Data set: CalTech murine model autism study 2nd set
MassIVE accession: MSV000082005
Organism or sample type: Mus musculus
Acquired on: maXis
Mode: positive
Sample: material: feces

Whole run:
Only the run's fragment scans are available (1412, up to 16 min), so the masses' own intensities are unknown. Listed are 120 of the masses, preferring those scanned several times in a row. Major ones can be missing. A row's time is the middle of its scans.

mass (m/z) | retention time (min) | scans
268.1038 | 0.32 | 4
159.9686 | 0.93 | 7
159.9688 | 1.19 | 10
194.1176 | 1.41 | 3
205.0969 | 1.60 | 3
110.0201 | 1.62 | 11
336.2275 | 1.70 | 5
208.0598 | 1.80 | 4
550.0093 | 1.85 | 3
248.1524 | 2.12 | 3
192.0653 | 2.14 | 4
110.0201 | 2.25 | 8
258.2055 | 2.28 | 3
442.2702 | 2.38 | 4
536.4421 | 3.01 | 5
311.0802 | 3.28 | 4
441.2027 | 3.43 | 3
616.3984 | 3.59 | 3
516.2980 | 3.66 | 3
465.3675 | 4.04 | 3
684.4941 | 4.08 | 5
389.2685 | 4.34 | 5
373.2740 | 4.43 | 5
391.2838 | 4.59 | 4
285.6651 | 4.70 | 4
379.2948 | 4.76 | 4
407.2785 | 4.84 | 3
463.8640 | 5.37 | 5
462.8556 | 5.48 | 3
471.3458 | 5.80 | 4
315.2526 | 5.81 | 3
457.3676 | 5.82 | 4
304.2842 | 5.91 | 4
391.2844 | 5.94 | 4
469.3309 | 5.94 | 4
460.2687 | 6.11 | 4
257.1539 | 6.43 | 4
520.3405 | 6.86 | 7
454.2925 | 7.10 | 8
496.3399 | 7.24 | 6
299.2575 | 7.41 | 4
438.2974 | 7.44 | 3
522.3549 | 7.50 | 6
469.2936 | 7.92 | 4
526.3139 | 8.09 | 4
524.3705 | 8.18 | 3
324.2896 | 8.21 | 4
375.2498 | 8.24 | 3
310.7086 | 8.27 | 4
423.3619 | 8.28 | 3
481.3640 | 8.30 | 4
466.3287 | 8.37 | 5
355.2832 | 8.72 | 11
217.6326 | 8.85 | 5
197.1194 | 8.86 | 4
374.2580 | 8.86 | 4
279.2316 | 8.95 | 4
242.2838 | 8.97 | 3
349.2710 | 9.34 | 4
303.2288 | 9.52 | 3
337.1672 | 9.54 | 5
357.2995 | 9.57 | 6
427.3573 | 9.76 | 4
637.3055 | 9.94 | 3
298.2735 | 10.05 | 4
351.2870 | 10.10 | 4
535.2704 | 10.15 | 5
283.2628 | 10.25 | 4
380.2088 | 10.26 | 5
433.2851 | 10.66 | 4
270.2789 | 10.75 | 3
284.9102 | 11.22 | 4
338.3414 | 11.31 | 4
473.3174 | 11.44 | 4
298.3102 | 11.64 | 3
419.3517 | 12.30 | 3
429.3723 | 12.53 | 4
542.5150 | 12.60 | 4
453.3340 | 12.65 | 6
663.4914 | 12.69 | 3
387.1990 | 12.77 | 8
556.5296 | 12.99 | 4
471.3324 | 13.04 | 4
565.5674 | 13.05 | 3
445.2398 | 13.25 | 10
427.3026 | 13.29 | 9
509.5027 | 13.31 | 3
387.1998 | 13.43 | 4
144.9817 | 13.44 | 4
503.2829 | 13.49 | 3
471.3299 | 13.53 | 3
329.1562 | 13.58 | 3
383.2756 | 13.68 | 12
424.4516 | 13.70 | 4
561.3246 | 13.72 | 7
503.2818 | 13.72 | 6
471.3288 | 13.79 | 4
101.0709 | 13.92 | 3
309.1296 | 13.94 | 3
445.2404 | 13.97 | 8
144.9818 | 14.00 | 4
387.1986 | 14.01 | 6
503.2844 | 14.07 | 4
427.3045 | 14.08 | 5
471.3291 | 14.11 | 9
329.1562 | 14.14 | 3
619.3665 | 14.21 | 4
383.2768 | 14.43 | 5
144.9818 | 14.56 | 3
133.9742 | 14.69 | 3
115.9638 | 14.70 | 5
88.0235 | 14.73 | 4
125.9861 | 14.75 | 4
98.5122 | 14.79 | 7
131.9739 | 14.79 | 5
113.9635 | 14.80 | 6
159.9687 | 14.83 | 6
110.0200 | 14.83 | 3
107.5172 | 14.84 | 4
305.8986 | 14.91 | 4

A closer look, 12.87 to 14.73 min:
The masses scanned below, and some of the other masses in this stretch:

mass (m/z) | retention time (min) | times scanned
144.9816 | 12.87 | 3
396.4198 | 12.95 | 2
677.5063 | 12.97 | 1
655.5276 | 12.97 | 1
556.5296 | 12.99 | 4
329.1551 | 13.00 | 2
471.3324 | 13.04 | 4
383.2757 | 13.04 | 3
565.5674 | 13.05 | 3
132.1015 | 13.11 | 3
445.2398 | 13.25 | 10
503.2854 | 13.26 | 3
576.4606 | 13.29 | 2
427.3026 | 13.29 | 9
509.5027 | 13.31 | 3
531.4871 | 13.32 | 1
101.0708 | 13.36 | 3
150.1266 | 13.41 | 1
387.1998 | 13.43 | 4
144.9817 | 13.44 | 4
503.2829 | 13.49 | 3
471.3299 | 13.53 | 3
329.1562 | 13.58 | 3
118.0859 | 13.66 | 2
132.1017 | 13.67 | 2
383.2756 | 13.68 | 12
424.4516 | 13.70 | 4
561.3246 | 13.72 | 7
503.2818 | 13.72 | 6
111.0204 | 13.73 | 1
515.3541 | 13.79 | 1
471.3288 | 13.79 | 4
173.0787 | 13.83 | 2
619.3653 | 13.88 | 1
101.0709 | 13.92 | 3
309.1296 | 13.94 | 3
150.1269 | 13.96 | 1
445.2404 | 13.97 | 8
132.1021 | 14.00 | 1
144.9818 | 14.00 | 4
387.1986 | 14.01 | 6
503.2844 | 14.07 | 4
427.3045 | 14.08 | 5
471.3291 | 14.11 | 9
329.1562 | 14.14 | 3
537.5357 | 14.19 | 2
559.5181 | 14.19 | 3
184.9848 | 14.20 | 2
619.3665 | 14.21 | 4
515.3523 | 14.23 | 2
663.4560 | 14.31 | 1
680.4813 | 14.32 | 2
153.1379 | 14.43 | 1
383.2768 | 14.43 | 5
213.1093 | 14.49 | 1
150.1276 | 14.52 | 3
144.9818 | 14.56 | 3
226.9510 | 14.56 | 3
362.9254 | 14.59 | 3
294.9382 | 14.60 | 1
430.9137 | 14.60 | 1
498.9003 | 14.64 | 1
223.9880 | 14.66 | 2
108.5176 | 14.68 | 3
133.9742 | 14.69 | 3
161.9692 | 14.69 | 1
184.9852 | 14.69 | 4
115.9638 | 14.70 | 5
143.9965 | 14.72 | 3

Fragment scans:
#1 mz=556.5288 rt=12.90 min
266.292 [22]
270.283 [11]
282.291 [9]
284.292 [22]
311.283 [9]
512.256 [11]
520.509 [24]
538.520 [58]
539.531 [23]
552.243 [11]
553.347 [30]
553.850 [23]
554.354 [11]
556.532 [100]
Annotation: Ion formula probably C34H70NO4+.

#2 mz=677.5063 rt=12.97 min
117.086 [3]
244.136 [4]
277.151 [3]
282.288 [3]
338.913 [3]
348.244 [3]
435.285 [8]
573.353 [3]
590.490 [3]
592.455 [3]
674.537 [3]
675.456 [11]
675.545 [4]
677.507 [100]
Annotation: The ion is C37H70N2NaO7+. Another ion of the same compound would help confirm this.

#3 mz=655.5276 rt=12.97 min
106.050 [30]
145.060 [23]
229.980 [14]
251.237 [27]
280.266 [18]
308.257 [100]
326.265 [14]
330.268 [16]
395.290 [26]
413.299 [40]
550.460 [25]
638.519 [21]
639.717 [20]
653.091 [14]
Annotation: Ion C37H71N2O7+, likely [M+H]+ of C37H70N2O7; structure open. Likely class: Carboxylic acids and derivatives.
Annotated peaks: 638.519 = C37H70N2O6+• | 413.299 = C22H41N2O5+ | 395.290 = C22H39N2O4+ | 330.268 = C21H34N2O+• | 308.257 = C19H34NO2+ | 280.266 = C18H34NO+ | 251.237 = C17H31O+ | 106.050 = C3H8NO3+

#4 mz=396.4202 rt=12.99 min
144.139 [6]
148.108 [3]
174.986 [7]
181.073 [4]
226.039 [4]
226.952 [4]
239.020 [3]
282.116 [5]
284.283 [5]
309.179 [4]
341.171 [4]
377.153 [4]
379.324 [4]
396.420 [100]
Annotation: Ion formula probably C26H54NO+. A better scan would help confirm this.

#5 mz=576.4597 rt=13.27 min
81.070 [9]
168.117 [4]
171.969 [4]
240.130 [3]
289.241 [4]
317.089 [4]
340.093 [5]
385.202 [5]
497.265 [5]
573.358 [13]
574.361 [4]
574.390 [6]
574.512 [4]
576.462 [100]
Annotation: The ion is C33H63NNaO5+. Another ion of the same compound would help confirm this.

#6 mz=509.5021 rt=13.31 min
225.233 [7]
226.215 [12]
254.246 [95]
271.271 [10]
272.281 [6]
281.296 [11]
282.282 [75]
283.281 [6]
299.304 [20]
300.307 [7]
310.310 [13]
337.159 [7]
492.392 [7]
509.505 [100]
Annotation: The ion is C32H65N2O2+.

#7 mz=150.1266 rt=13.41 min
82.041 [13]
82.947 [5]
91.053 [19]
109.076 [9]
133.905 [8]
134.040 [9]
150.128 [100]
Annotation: Ion formula probably C10H16N+. A better scan would help confirm this.

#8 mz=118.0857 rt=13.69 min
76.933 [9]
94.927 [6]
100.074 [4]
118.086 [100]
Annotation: Ion formula probably C5H12NO2+.

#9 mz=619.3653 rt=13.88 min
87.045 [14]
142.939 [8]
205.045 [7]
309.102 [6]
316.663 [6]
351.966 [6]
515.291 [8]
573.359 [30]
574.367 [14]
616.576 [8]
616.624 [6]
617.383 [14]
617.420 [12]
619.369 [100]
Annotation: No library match. No formula scored well. Neutral losses: CH2O2 to 573.359. By mass alone: 87.045 C4H7O2+.

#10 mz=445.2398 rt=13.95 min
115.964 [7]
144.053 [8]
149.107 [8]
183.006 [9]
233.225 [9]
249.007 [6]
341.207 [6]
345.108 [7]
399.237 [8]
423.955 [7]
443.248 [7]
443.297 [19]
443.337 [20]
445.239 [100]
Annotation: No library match. No formula scored well. By mass alone: 149.107 C9H13N2+.

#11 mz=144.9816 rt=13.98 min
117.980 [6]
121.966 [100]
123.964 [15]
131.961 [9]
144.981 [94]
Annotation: Reads as inorganic or metal-containing ion.

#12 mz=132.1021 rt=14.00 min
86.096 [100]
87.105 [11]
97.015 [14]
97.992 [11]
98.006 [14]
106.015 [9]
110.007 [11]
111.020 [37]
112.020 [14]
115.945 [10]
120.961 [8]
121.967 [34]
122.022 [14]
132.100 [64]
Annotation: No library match. No formula scored well. Neutral losses: CH2O2 to 86.096. By mass alone: 86.096 C5H12N+.

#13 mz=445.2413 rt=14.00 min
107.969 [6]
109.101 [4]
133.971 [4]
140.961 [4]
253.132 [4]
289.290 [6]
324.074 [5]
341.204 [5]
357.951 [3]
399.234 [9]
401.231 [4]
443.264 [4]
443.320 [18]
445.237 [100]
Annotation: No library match. No formula scored well. Neutral losses: CH2O2 to 399.234. By mass alone: 109.101 C8H13+.

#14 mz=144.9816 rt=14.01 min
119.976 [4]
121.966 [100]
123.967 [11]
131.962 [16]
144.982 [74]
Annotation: Reads as inorganic or metal-containing ion.

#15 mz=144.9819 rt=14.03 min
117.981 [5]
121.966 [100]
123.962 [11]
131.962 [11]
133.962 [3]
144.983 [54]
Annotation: Reads as inorganic or metal-containing ion.

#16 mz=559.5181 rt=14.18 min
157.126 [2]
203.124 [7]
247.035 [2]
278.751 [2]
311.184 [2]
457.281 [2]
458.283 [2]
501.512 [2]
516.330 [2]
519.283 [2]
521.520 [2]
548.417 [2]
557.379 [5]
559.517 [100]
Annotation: The ion is C34H68N2NaO2+. Another ion of the same compound would help confirm this.

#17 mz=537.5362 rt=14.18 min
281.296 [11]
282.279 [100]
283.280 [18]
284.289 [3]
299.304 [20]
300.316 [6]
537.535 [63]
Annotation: [M+H]+ of C34H68N2O2; a weak lead is N-[2-(hexadecanoylamino)ethyl]hexadecanamide, CCCCCCCCCCCCCCCC(=O)NCCNC(=O)CCCCCCCCCCCCCCC or something close to it. Likely class: Fatty Acyls. A better scan would help confirm this.
Annotated peaks: 537.535 = precursor | 299.304 = C18H39N2O+ | 282.279 = C18H36NO+ | 281.296 = C18H37N2+

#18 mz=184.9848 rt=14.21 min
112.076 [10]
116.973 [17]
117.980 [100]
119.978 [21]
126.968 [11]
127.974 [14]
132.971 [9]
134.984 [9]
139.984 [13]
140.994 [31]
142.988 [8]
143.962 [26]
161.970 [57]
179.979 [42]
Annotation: Reads as inorganic or metal-containing ion.

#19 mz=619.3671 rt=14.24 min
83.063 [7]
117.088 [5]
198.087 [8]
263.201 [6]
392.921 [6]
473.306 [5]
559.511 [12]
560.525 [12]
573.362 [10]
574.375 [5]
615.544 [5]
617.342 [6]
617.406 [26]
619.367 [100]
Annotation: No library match. No formula scored well. Neutral losses: CH2O2 to 573.362, C6H10O4 to 473.306.

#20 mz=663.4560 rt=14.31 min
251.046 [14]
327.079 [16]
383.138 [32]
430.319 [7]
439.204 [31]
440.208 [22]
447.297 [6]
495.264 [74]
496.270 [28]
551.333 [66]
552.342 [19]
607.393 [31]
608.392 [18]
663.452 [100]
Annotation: [M+H]+ of C42H63O4P; probably Tris(2,4-di-tert-butylphenyl)phosphate, CC(C)(C)c1ccc(OP(=O)(Oc2ccc(C(C)(C)C)cc2C(C)(C)C)Oc2ccc(C(C)(C)C)cc2C(C)(C)C)c(C(C)(C)C)c1 or a near isomer. Likely class: Organic phosphoric acids and derivatives.
Structure candidates for C42H63O4P [M+H]+, most likely first: Tris(2,4-di-tert-butylphenyl)phosphate, CC(C)(C)c1ccc(OP(=O)(Oc2ccc(C(C)(C)C)cc2C(C)(C)C)Oc2ccc(C(C)(C)C)cc2C(C)(C)C)c(C(C)(C)C)c1 (0.40) | something else (0.60)
Annotated peaks: 663.452 = precursor | 607.393 = C38H56O4P+ (loss of C4H8) | 552.342 = C34H49O4P+• | 551.333 = C34H48O4P+ (loss of C8H16) | 495.264 = C30H40O4P+ (loss of C12H24) | 439.204 = C26H32O4P+ | 251.046 = C12H12O4P+

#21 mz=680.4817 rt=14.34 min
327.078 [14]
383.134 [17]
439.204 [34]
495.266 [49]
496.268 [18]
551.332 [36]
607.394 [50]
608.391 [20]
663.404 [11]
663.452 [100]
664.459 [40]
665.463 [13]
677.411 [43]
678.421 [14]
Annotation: Comes out with scan 20, and together they fit one molecule, C42H63O4P, as [M+H]+ there and [M+NH4]+ here. The ion is then C42H67NO4P+.
Annotated peaks: 664.459 = C42H65O4P+• | 663.452 = C42H64O4P+ (loss of NH3) | 608.391 = C37H55NO4P+ (loss of C5H12) | 607.394 = C38H56O4P+ (loss of C4H11N) | 551.332 = C34H48O4P+ (loss of C8H19N) | 495.266 = C30H40O4P+ (loss of C12H27N) | 439.204 = C26H32O4P+ | 327.078 = C18H16O4P+

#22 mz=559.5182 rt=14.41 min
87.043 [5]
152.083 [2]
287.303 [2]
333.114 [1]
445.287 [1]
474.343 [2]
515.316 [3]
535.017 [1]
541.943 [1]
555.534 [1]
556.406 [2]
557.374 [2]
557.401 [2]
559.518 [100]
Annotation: This mass peaks at the same time as that of scan 17, and together they fit one molecule, C34H68N2O2, as [M+H]+ there and [M+Na]+ here. That would make the ion C34H68N2NaO2+.

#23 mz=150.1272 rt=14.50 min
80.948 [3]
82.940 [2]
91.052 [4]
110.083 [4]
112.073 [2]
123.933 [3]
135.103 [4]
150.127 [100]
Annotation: The ion is C10H16N+. A better scan would help confirm this.

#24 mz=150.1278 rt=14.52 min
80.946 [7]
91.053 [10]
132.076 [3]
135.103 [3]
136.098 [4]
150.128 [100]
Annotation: The ion is C10H16N+.

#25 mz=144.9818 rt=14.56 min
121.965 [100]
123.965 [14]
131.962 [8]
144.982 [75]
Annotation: Reads as inorganic or metal-containing ion.

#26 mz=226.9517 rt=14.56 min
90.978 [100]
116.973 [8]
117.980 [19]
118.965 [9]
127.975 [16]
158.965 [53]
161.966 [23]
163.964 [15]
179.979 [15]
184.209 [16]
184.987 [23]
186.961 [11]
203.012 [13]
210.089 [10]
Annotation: Reads as salt cluster ion.

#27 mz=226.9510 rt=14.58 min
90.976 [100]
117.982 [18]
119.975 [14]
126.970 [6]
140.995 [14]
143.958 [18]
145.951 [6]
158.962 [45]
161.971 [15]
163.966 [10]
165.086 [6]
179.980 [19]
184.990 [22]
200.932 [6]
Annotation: Reads as salt cluster ion.

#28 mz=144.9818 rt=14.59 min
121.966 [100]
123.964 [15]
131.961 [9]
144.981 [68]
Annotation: Reads as inorganic or metal-containing ion.

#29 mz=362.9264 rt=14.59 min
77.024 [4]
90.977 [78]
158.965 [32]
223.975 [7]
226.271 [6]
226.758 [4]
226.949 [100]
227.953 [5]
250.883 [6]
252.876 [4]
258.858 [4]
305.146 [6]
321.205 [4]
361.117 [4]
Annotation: Reads as salt cluster ion.

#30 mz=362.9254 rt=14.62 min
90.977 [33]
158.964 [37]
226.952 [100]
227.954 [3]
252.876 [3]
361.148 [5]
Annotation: Reads as salt cluster ion.

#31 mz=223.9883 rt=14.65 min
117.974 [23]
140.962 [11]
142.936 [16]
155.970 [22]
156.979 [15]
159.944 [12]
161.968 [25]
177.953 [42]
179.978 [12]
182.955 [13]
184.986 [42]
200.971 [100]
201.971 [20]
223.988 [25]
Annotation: Reads as inorganic or metal-containing ion. A better scan would help confirm this.

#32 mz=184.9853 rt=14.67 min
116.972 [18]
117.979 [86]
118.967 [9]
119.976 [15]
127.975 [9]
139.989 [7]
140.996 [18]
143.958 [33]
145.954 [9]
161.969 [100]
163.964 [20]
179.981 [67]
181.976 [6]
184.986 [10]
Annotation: Reads as inorganic or metal-containing ion.

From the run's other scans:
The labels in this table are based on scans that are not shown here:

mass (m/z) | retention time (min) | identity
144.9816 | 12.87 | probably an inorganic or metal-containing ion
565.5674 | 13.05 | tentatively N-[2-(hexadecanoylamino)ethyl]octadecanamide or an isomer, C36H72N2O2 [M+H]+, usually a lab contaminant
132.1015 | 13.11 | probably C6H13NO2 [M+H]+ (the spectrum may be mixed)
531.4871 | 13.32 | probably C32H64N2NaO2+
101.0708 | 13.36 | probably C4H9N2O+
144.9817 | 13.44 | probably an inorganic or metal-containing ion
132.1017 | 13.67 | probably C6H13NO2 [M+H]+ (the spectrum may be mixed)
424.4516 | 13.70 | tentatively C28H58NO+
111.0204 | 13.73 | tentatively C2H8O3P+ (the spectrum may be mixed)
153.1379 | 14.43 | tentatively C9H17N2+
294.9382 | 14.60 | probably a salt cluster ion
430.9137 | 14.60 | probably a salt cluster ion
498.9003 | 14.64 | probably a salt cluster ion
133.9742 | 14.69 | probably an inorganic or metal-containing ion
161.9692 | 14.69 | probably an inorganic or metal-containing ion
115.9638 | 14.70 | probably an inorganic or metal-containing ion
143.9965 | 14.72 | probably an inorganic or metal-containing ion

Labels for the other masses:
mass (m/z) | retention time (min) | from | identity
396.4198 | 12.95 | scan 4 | tentatively C26H54NO+
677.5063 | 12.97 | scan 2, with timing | probably [M+Na]+ of the molecule that gives 655.5276 (C37H70N2O7)
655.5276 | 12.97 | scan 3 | probably C37H70N2O7 [M+H]+
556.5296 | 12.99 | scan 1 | tentatively C34H70NO4+
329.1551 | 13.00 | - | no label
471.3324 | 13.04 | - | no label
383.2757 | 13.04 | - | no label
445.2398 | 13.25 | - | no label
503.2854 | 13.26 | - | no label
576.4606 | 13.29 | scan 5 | probably C33H63NNaO5+
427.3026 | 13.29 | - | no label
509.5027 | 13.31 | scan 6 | probably C32H65N2O2+
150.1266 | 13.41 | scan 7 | tentatively C10H16N+
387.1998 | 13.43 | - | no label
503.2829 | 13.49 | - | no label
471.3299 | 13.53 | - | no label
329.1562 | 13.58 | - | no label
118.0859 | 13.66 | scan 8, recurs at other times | tentatively C5H12NO2+ (perhaps background, or a peak's tail)
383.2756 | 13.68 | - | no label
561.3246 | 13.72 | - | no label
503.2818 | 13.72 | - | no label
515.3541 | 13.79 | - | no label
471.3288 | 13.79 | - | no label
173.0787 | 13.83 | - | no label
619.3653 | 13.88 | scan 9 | no label
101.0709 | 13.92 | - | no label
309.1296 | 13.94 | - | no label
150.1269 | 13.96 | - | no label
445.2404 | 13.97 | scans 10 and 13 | no label
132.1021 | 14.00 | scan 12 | no label
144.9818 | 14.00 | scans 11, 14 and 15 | probably an inorganic or metal-containing ion
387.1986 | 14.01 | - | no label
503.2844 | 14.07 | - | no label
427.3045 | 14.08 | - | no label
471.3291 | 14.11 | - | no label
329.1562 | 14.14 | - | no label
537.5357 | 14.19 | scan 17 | tentatively N-[2-(hexadecanoylamino)ethyl]hexadecanamide or an isomer, C34H68N2O2 [M+H]+, usually a lab contaminant
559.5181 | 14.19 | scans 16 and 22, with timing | probably [M+Na]+ of the molecule that gives 537.5357 (tentatively N-[2-(hexadecanoylamino)ethyl]hexadecanamide or an isomer), usually a lab contaminant
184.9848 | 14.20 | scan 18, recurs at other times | probably an inorganic or metal-containing ion (perhaps background, or a peak's tail)
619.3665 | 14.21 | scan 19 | no label
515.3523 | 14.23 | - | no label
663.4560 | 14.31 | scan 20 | likely Tris(2,4-di-tert-butylphenyl)phosphate or an isomer, C42H63O4P [M+H]+, usually a lab contaminant
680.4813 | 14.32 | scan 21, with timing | probably [M+NH4]+ of the molecule that gives 663.4560 (likely Tris(2,4-di-tert-butylphenyl)phosphate or an isomer), usually a lab contaminant
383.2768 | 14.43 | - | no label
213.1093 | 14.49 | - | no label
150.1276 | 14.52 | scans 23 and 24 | probably C10H16N+
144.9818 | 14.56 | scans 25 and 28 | probably an inorganic or metal-containing ion
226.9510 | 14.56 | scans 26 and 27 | probably a salt cluster ion
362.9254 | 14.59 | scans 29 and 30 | probably a salt cluster ion
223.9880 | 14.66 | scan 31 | probably an inorganic or metal-containing ion
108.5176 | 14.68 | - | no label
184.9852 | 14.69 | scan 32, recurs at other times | probably an inorganic or metal-containing ion (perhaps background, or a peak's tail)

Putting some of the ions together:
- At 12.97 min, 2 masses probably come from one molecule, C37H70N2O7: 655.5276 [M+H]+ and 677.5063 [M+Na]+.
- At 14.19 min, 2 masses probably come from one molecule, tentatively N-[2-(hexadecanoylamino)ethyl]hexadecanamide or an isomer (C34H68N2O2), usually a lab contaminant: 537.5357 [M+H]+ and 559.5181 [M+Na]+.
- At 14.31 min, 2 masses probably come from one molecule, likely Tris(2,4-di-tert-butylphenyl)phosphate or an isomer (C42H63O4P), usually a lab contaminant: 663.4560 [M+H]+ and 680.4813 [M+NH4]+.